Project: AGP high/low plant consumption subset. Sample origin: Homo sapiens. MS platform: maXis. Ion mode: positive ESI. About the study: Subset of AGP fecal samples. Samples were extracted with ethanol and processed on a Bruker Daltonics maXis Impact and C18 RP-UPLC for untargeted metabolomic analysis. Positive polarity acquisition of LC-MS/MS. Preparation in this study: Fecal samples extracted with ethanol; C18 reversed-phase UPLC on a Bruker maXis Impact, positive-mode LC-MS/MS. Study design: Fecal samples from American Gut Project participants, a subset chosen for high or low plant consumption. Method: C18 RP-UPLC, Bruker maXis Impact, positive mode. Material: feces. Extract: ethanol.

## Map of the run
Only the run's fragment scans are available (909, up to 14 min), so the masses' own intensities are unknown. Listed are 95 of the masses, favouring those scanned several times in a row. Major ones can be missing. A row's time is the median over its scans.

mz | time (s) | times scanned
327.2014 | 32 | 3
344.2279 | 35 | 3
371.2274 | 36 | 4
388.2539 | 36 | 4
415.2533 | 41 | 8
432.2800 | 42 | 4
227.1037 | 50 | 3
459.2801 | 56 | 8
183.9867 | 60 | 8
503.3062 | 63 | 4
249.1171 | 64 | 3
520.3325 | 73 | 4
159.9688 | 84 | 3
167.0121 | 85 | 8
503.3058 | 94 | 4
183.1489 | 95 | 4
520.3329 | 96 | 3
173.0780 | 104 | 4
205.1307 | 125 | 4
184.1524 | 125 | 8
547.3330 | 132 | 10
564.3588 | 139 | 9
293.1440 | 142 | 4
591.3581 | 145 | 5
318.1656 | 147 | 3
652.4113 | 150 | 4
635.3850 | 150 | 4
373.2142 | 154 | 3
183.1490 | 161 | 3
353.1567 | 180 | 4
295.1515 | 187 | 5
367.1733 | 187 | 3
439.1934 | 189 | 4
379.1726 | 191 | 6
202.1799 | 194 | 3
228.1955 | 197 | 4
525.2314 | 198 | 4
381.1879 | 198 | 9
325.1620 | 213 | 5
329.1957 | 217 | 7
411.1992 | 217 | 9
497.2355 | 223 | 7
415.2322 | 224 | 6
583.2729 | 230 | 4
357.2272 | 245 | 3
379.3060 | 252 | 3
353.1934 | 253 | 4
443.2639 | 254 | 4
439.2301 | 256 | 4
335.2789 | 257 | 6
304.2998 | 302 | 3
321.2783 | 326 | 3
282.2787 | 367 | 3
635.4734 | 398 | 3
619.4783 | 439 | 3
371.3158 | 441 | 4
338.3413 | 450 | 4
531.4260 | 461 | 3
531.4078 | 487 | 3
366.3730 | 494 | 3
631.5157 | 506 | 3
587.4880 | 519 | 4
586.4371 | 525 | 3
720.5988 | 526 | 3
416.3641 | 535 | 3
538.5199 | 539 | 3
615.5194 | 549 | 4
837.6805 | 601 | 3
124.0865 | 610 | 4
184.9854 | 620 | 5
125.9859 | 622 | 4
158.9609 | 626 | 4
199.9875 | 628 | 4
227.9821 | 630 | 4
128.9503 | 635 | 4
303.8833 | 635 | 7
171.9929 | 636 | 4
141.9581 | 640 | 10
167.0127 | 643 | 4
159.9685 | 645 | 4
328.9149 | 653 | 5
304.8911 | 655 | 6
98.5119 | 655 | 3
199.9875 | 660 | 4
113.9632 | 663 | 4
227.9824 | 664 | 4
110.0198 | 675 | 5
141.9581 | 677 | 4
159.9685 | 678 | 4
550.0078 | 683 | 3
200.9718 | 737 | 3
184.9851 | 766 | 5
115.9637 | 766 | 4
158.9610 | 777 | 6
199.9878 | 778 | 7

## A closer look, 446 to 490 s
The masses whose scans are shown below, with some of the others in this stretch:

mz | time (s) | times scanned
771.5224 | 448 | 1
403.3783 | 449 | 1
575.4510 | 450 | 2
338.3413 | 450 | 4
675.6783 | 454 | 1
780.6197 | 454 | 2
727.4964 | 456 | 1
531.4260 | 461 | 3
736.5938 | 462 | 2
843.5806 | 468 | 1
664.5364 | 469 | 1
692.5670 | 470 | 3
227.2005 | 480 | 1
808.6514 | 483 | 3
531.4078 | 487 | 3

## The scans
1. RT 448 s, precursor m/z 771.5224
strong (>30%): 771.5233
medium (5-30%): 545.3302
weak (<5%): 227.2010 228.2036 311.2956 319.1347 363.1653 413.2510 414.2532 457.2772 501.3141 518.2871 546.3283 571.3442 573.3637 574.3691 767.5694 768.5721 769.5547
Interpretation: Best ion formula, uncertain: C40H76NaO12+.
Peak formulas, by exact mass: 227.2010 C14H27O2+; 319.1347 C12H24NaO8+; 363.1653 C16H27O9+; 571.3442 C28H52NaO10+; 573.3637 C30H53O10+; 771.5233 C40H76NaO12+ (precursor)

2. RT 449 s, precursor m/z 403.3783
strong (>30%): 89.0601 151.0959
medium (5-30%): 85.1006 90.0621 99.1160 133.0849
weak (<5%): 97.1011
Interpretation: [M+H]+ of C24H50O4; a weak lead is 2-[2-(2-octadecoxyethoxy)ethoxy]ethanol, CCCCCCCCCCCCCCCCCCOCCOCCOCCO or something close to it.
Peak formulas, by exact mass: 85.1006 C6H13+; 97.1011 C7H13+; 99.1160 C7H15+; 151.0959 C6H15O4+

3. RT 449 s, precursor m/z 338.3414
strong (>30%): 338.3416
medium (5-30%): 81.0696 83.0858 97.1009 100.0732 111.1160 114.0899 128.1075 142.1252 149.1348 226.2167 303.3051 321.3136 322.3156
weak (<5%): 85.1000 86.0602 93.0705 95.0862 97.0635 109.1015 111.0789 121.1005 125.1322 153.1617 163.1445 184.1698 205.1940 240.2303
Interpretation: C22H44NO+; most likely C22H43NO as [M+H]+. No structure assigned.
Peak formulas, by exact mass: 81.0696 C6H9+; 83.0858 C6H11+; 85.1000 C6H13+; 86.0602 C4H8NO+; 93.0705 C7H9+; 95.0862 C7H11+; 97.1009 C7H13+; 109.1015 C8H13+; 111.1160 C8H15+; 121.1005 C9H13+; 125.1322 C9H17+; 128.1075 C7H14NO+; 184.1698 C11H22NO+; 226.2167 C14H28NO+; 240.2303 C15H30NO+ (loss of C7H14); 303.3051 C22H39+ (loss of H2O + NH3); 321.3136 C22H41O+ (loss of NH3); 338.3416 C22H44NO+ (precursor)

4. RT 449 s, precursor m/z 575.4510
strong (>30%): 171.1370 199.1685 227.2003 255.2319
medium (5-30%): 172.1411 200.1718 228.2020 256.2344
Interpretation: [M+H]+ of C32H62O8; probably CCCCCCCCCCCC(=O)OCCOCCOCCOCCOCCOC(=O)CCCCCCCCC or a near isomer. Likely class: Glycerolipids.
Peak formulas, by exact mass: 171.1370 C10H19O2+; 199.1685 C12H23O2+; 227.2003 C14H27O2+; 255.2319 C16H31O2+

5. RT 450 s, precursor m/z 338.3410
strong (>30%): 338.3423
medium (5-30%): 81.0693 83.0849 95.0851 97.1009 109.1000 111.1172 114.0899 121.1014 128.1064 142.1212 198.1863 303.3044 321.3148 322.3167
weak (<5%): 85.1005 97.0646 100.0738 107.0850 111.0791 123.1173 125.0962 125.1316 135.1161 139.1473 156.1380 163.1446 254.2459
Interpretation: Ion formula C22H44NO+; adduct and structure open.
Peak formulas, by exact mass: 81.0693 C6H9+; 83.0849 C6H11+; 85.1005 C6H13+; 95.0851 C7H11+; 97.0646 C6H9O+; 97.1009 C7H13+; 107.0850 C8H11+; 109.1000 C8H13+; 111.1172 C8H15+; 121.1014 C9H13+; 123.1173 C9H15+; 125.0962 C8H13O+; 125.1316 C9H17+; 128.1064 C7H14NO+; 135.1161 C10H15+; 139.1473 C10H19+; 156.1380 C9H18NO+; 254.2459 C16H32NO+ (loss of C6H12); 303.3044 C22H39+ (loss of H2O + NH3); 321.3148 C22H41O+ (loss of NH3); 338.3423 C22H44NO+ (precursor)

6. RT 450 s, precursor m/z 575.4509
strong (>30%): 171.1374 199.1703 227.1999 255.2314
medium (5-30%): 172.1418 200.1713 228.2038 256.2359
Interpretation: Best ion formula, uncertain: C32H63O8+.
Structure candidates for C32H62O8 [M+H]+, most likely first: CCCCCCCCCCCCCC(=O)OCCOCCOCCOCCOCCOC(=O)CCCCCCC (in silico) (16%); other (84%)
Peak formulas, by exact mass: 171.1374 C10H19O2+; 227.1999 C14H27O2+; 255.2314 C16H31O2+

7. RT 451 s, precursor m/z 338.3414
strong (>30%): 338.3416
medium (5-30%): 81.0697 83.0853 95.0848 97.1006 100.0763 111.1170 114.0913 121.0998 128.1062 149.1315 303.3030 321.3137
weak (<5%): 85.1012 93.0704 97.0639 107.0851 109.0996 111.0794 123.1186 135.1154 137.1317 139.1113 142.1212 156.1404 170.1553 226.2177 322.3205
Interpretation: A weak lead: FA 22:1 amide, C22H43NO, [M+H]+.
Peak formulas, by exact mass: 81.0697 C6H9+; 83.0853 C6H11+; 85.1012 C6H13+; 93.0704 C7H9+; 95.0848 C7H11+; 97.0639 C6H9O+; 97.1006 C7H13+; 100.0763 C5H10NO+; 107.0851 C8H11+; 111.0794 C7H11O+; 111.1170 C8H15+; 114.0913 C6H12NO+; 128.1062 C7H14NO+; 137.1317 C10H17+; 139.1113 C9H15O+; 149.1315 C11H17+; 303.3030 C22H39+ (loss of H2O + NH3); 321.3137 C22H41O+ (loss of NH3); 338.3416 C22H44NO+ (precursor)

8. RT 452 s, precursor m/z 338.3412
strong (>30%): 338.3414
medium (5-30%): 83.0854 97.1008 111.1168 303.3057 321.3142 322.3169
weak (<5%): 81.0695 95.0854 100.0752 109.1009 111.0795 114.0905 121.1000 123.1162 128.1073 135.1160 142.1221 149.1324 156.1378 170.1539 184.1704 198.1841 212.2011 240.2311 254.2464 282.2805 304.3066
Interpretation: [M+H]+ of FA 22:1 amide, C22H43NO; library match, given at the level the spectrum supports. The chain is known only by its carbons and double bonds.
Peak formulas, by exact mass: 81.0695 C6H9+; 83.0854 C6H11+; 95.0854 C7H11+; 97.1008 C7H13+; 100.0752 C5H10NO+; 109.1009 C8H13+; 111.0795 C7H11O+; 111.1168 C8H15+; 114.0905 C6H12NO+; 121.1000 C9H13+; 123.1162 C9H15+; 128.1073 C7H14NO+; 135.1160 C10H15+; 142.1221 C8H16NO+; 149.1324 C11H17+; 156.1378 C9H18NO+; 170.1539 C10H20NO+; 198.1841 C12H24NO+; 212.2011 C13H26NO+; 240.2311 C15H30NO+ (loss of C7H14); 254.2464 C16H32NO+ (loss of C6H12); 321.3142 C22H41O+ (loss of NH3); 338.3414 C22H44NO+ (precursor)

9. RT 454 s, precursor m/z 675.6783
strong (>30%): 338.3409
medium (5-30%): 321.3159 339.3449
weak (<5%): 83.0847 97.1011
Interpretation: Ion formula C44H87N2O2+; adduct and structure open.
Peak formulas, by exact mass: 83.0847 C6H11+; 97.1011 C7H13+; 321.3159 C22H41O+; 338.3409 C22H44NO+

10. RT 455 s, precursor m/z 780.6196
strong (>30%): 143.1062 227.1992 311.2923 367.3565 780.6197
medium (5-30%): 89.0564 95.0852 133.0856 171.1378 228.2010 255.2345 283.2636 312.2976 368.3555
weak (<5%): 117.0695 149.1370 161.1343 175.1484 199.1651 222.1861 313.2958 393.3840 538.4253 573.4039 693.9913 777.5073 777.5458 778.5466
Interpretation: By mass alone: 171.1378 C10H19O2+, 133.0856 C6H13O3+, 117.0695 C9H9+, 95.0852 C7H11+.

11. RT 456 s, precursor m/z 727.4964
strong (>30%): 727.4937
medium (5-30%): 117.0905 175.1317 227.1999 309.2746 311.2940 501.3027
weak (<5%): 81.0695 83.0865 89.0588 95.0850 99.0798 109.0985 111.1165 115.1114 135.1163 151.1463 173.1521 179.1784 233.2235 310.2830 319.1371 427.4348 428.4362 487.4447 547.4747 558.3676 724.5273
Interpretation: By mass alone: 135.1163 C10H15+, 111.1165 C8H15+, 95.0850 C7H11+, 89.0588 C4H9O2+, 81.0695 C6H9+.

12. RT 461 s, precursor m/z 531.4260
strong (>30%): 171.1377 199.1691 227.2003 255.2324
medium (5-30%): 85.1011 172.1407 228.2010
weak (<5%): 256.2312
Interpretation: Best ion formula, uncertain: C30H59O7+.
Structure candidates for C30H58O7 [M+H]+, most likely first: CCCCCCCCCCCC(=O)OCCOCCOCCOCCOC(=O)CCCCCCCCC (48%); other (52%)
Peak formulas, by exact mass: 85.1011 C6H13+; 171.1377 C10H19O2+; 199.1691 C12H23O2+; 227.2003 C14H27O2+; 255.2324 C16H31O2+

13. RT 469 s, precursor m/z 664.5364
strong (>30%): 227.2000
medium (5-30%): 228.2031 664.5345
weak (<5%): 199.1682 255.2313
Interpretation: C36H74NO9+; most likely C36H70O9 as [M+NH4]+. No structure assigned.
Peak formulas, by exact mass: 199.1682 C12H23O2+; 227.2000 C14H27O2+; 255.2313 C16H31O2+; 664.5345 C36H74NO9+ (precursor)

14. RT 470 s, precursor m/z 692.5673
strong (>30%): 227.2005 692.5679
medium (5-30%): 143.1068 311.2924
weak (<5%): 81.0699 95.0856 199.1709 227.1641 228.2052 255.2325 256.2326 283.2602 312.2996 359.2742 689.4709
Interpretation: By mass alone: 143.1068 C8H15O2+, 95.0856 C7H11+.

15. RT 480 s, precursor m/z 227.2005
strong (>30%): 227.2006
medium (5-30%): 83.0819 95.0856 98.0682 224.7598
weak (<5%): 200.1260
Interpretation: C14H27O2+; most likely C14H26O2 as [M+H]+. No structure assigned.

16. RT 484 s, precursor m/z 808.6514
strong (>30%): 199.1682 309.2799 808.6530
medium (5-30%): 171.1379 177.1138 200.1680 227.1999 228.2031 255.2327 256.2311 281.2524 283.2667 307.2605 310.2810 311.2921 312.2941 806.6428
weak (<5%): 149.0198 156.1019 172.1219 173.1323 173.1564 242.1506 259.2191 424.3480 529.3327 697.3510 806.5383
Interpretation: By mass alone: 173.1323 C13H17+, 171.1379 C10H19O2+, 156.1019 C8H14NO2+.

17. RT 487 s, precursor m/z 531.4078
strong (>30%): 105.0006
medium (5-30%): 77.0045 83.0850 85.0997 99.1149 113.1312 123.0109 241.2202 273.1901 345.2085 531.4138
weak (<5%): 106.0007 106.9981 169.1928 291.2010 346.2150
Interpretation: C30H59O5S+; most likely C30H58O5S as [M+H]+. No structure assigned.
Structure candidates for C30H58O5S [M+H]+, most likely first: Didodecyl 3,3'-sulphinylbispropionate, CCCCCCCCCCCCOC(=O)CC[S+]([O-])CCC(=O)OCCCCCCCCCCCC (21%); CCCCCCCCCCCCOC(=O)CCSCCC(=O)OCCCCCCC(O)CCCCC (12%); other (67%)
Peak formulas, by exact mass: 77.0045 C2H5OS+; 83.0850 C6H11+; 105.0006 C3H5O2S+; 106.9981 C2H3O5+; 113.1312 C8H17+; 123.0109 C3H7O3S+; 345.2085 C18H33O4S+

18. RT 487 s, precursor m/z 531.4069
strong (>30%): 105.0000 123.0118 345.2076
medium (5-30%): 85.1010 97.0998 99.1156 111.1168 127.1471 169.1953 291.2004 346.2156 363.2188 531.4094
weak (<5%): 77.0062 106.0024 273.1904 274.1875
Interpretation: [M+H]+ of C30H58O5S; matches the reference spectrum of CCCCCCCCCCCCOC(=O)CCSCCC(=O)OCCCCCCC(O)CCCCC. Chain isomers are possible.
Peak formulas, by exact mass: 77.0062 C2H5OS+; 85.1010 C6H13+; 99.1156 C7H15+; 105.0000 C3H5O2S+; 111.1168 C8H15+; 127.1471 C9H19+; 169.1953 C12H25+; 345.2076 C18H33O4S+; 363.2188 C18H35O5S+; 531.4094 C30H59O5S+ (precursor)

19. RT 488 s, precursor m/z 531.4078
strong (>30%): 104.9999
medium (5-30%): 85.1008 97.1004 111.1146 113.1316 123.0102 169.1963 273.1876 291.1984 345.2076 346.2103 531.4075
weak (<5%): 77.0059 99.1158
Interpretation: [M+H]+ of C30H58O5S; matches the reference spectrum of C(CC(=O)OCCCCCCC(O)CCCCC)SCCC(=O)OCCCCCCCCCCCC. Chain, branch and double-bond positions are not determined.
Peak formulas, by exact mass: 77.0059 C2H5OS+; 85.1008 C6H13+; 97.1004 C7H13+; 99.1158 C7H15+; 104.9999 C3H5O2S+; 113.1316 C8H17+; 123.0102 C3H7O3S+; 273.1876 C15H29O2S+; 291.1984 C15H31O3S+; 345.2076 C18H33O4S+; 531.4075 C30H59O5S+ (precursor)

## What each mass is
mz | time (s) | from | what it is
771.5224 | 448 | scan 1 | tentatively C40H76NaO12+
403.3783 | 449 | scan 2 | tentatively 2-[2-(2-octadecoxyethoxy)ethoxy]ethanol or an isomer, C24H50O4 [M+H]+, usually a lab contaminant
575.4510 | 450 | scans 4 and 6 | likely CCCCCCCCCCCC(=O)OCCOCCOCCOCCOCCOC(=O)CCCCCCCCC or an isomer, C32H62O8 [M+H]+, usually a lab contaminant
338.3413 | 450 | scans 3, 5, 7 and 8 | putatively FA 22:1 amide, C22H43NO [M+H]+, usually a lab contaminant
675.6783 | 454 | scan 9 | C44H87N2O2+
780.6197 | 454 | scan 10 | unknown
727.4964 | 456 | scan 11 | unknown
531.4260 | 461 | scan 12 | tentatively C30H59O7+, in a PEG-type series, so probably a contaminant
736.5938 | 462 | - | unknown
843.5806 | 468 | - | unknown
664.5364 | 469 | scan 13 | probably C36H70O9 [M+NH4]+
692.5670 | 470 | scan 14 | unknown
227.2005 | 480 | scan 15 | probably C14H26O2 [M+H]+
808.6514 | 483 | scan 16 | unknown
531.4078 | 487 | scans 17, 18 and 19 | putatively CCCCCCCCCCCCOC(=O)CCSCCC(=O)OCCCCCCC(O)CCCCC or an isomer, C30H58O5S [M+H]+, usually a lab contaminant